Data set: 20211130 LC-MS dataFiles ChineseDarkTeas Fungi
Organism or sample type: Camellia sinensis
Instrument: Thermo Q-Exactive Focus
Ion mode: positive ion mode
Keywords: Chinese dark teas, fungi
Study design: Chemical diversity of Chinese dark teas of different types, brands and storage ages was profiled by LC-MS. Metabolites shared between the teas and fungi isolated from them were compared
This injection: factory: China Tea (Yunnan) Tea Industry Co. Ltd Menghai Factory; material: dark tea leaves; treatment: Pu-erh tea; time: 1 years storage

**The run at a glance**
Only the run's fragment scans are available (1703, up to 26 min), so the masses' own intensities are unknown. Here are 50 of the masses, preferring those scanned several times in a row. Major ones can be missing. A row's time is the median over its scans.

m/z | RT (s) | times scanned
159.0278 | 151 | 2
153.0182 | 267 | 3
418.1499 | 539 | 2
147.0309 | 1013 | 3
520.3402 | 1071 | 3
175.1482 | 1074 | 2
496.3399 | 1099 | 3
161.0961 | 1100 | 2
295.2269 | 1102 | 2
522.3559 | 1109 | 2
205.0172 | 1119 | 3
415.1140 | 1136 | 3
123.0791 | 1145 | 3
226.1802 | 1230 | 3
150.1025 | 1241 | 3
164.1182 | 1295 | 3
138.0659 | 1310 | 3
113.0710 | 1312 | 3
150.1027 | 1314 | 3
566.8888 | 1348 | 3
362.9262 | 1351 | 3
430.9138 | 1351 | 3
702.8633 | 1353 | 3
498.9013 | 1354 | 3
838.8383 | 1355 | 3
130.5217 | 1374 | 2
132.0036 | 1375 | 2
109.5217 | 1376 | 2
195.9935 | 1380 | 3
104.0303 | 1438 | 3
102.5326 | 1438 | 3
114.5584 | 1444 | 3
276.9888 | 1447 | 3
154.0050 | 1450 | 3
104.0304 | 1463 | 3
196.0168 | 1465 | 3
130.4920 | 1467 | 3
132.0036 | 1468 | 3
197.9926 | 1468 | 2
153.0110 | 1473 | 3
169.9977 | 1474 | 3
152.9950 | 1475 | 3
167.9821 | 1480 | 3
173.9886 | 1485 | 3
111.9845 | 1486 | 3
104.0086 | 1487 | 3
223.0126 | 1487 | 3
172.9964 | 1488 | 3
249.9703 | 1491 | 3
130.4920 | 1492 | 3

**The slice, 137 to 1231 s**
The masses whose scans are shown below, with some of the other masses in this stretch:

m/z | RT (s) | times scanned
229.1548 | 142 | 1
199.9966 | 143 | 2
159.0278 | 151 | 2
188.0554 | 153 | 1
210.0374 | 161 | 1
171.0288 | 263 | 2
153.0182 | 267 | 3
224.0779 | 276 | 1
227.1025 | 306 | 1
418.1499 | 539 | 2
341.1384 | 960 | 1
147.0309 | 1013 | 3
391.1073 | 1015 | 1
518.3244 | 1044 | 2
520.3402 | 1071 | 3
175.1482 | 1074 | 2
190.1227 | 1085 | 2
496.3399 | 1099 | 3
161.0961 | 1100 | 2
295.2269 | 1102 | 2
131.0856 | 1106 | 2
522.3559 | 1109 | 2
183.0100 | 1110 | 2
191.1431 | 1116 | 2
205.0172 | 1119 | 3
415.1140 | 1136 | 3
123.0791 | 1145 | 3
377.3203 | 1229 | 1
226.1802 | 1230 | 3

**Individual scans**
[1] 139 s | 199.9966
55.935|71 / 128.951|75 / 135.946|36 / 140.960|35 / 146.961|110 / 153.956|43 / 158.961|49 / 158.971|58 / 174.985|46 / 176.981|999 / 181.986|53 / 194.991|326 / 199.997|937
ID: Reads as inorganic or metal-containing ion.

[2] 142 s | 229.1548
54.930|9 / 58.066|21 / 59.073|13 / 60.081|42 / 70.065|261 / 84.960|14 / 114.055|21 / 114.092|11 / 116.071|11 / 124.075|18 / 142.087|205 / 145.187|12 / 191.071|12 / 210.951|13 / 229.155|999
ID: [M]+ of C11H21N2O3; a weak lead is Tmap, CC(C(=O)N1CCCC1C(=O)[O-])[N+](C)(C)C or something close to it. Likely class: Carboxylic acids and derivatives.
Peak formulas, by exact mass: 229.155: C11H21N2O3+ precursor | 142.087: C7H12NO2+ (loss of C4H9NO) | 124.075: C7H10NO+ | 116.071: C5H10NO2+ | 114.092: C6H12NO+ | 114.055: C5H8NO2+ | 70.065: C4H8N+ | 60.081: C3H10N+ | 58.066: C3H8N+
Possible structures for C11H20N2O3 [M]+ (probability): Tmap, CC(C(=O)N1CCCC1C(=O)[O-])[N+](C)(C)C 40% | not listed 60%

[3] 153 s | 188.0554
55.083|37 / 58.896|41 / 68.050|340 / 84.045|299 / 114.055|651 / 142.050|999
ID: Tentatively 1-(carboxymethyl)-5-oxopyrrolidine-2-carboxylic acid, O=C(O)CN1C(=O)CCC1C(=O)O (C7H9NO5, [M+H]+). Likely class: Carboxylic acids and derivatives.
Peak formulas, by exact mass: 142.050: C6H8NO3+ (loss of CH2O2) | 114.055: C5H8NO2+ (loss of C2H2O3) | 84.045: C4H6NO+ | 68.050: C4H6N+
Possible structures for C7H9NO5 [M+H]+ (probability): 1-(carboxymethyl)-5-oxopyrrolidine-2-carboxylic acid, O=C(O)CN1C(=O)CCC1C(=O)O 51% | O=C(O)C(=O)C1CNC(C(=O)O)C1 (in silico) 4% | not listed 45%

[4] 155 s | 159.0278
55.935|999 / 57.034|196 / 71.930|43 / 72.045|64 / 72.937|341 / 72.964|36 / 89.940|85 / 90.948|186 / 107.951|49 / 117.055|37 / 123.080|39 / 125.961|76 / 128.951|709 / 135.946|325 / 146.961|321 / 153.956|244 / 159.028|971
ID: Reads as inorganic or metal-containing ion.

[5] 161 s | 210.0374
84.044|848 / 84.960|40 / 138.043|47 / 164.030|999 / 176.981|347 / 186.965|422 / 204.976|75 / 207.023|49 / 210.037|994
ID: The ion is C7H9NNaO5+. This ion alone may not settle the call.

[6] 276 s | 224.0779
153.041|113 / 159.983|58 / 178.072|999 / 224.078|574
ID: C8H10N5O3+; most likely C8H9N5O3 as [M+H]+. No structure assigned.
Peak formulas, by exact mass: 224.078: C8H10N5O3+ precursor | 178.072: C7H8N5O+ (loss of CH2O2) | 153.041: C5H5N4O2+ (loss of C3H5NO)
Possible structures for C8H9N5O3 [M+H]+ (probability): 2-[(6-oxo-1,7-dihydropurin-2-yl)amino]propanoic acid, CC(Nc1nc2nc[nH]c2c(=O)[nH]1)C(=O)O 19% | 3-(6-aminopurin-9-yl)-2-hydroxypropanoic acid, Nc1ncnc2c1ncn2CC(O)C(=O)O 5% | not listed 76%

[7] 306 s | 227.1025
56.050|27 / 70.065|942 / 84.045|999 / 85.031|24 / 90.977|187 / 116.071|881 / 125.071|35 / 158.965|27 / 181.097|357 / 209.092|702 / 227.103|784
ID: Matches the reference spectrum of PyroGlu-Pro. Formula C10H14N2O4, ion [M+H]+, structure O=C1CCC(C(=O)N2CCCC2C(=O)O)N1. (Organic acids and derivatives / Carboxylic acids and derivatives).
Peak formulas, by exact mass: 227.103: C10H15N2O4+ precursor | 209.092: C10H13N2O3+ (loss of H2O) | 181.097: C9H13N2O2+ (loss of CH2O2) | 125.071: C6H9N2O+ | 116.071: C5H10NO2+ | 84.045: C4H6NO+ (piece *C1CCC(=O)N1) | 70.065: C4H8N+ pyrrolinium (proline/pyrrolidine immonium) | 56.050: C3H6N+

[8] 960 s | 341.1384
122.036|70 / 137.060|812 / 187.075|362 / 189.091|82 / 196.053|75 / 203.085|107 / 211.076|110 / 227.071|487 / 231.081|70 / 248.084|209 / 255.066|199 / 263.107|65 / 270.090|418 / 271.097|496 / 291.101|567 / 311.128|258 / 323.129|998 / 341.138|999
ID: The ion is C20H21O5+. Likely class: Furanoid lignans.
Peak formulas, by exact mass: 341.138: C20H21O5+ precursor | 323.129: C20H19O4+ (loss of H2O) | 311.128: C19H19O4+ (loss of CH2O) | 291.101: C19H15O3+ | 271.097: C16H15O4+ (loss of C4H6O) | 270.090: C16H14O4+• | 263.107: C18H15O2+ (loss of C2H6O3) | 255.066: C15H11O4+ (loss of C5H10O) | 248.084: C17H12O2+• | 231.081: C17H11O+ | 227.071: C14H11O3+ | 211.076: C14H11O2+ | 203.085: C16H11+ | 189.091: C12H13O2+ | 187.075: C12H11O2+ | 137.060: C8H9O2+

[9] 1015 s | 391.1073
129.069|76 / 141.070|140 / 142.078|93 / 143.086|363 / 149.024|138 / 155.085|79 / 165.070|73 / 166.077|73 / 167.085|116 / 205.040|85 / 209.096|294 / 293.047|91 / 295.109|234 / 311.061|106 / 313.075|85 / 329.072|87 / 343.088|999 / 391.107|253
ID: Formula only (level 4): ion C15H13F2N8O3+; adduct uncertain.
Peak formulas, by exact mass: 391.107: C15H13F2N8O3+ precursor | 343.088: C14H9F2N8O+ (loss of CH4O2) | 329.072: C13H7F2N8O+ (loss of C2H6O2) | 313.075: C13H7F2N8+ (loss of C2H6O3) | 311.061: C13H5F2N8+ | 166.077: C8H9FN3+ | 149.024: C8H5O3+

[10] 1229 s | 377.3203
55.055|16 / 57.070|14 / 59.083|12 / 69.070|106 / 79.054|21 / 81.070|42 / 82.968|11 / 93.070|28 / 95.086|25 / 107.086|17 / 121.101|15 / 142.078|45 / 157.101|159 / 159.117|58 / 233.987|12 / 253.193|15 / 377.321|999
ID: The ion is C28H41+.
Peak formulas, by exact mass: 377.321: C28H41+ precursor | 159.117: C12H15+ | 157.101: C12H13+ | 142.078: C11H10+• | 121.101: C9H13+ | 107.086: C8H11+ | 95.086: C7H11+ | 93.070: C7H9+ | 81.070: C6H9+ | 79.054: C6H7+ | 69.070: C5H9+ | 57.070: C4H9+ | 55.055: C4H7+

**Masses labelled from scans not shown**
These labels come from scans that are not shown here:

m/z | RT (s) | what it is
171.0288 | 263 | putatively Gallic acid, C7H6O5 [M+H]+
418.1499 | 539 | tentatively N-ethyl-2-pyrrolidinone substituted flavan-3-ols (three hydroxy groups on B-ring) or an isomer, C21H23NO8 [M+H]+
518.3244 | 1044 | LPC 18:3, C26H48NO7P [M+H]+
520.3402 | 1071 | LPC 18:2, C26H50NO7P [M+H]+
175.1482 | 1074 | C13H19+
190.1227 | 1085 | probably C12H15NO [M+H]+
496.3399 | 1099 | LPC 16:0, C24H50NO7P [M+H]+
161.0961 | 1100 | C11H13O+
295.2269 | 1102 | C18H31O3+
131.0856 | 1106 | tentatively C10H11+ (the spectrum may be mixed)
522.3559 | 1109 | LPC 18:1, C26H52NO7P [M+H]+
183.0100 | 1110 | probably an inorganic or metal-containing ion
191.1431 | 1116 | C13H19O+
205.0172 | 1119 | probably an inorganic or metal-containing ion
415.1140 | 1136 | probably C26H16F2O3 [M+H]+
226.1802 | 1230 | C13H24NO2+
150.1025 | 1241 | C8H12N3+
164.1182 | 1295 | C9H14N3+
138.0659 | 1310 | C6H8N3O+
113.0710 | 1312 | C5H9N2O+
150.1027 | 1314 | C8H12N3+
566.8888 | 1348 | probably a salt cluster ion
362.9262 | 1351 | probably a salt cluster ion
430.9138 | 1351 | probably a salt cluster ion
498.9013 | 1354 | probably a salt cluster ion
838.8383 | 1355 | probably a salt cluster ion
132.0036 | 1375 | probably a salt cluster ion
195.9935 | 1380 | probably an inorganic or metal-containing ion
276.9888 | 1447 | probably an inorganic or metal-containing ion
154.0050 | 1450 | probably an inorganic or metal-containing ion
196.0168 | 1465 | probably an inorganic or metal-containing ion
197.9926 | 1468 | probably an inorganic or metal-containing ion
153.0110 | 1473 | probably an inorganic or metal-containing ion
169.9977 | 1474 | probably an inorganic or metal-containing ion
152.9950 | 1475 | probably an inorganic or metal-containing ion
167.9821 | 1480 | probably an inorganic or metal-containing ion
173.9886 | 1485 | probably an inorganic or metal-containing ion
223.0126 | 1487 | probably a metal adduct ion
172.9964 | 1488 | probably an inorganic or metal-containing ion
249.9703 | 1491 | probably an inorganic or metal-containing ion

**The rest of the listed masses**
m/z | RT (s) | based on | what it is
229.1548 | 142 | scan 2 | tentatively Tmap or an isomer, C11H21N2O3 [M]+
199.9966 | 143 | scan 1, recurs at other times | probably an inorganic or metal-containing ion (perhaps background, or a peak's tail)
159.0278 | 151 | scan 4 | probably an inorganic or metal-containing ion
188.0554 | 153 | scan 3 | tentatively 1-(carboxymethyl)-5-oxopyrrolidine-2-carboxylic acid, C7H9NO5 [M+H]+
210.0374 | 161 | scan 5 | probably C7H9NNaO5+
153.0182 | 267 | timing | probably [M+H-H2O]+ of the molecule that gives 171.0288 (putatively Gallic acid)
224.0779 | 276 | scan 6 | probably C8H9N5O3 [M+H]+
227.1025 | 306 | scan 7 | putatively PyroGlu-Pro, C10H14N2O4 [M+H]+
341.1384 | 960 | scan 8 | C20H21O5+
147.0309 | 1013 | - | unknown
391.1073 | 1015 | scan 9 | C15H13F2N8O3+
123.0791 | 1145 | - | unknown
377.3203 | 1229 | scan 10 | C28H41+
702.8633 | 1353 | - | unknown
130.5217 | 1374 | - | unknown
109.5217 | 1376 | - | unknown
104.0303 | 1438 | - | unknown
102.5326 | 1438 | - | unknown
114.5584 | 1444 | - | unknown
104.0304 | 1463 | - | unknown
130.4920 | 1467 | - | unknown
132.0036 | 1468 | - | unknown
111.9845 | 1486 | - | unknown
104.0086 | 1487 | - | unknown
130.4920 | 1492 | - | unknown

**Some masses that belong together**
- At 263 s, 2 masses probably come from one molecule, putatively Gallic acid (C7H6O5): 171.0288 [M+H]+ and 153.0182 [M+H-H2O]+.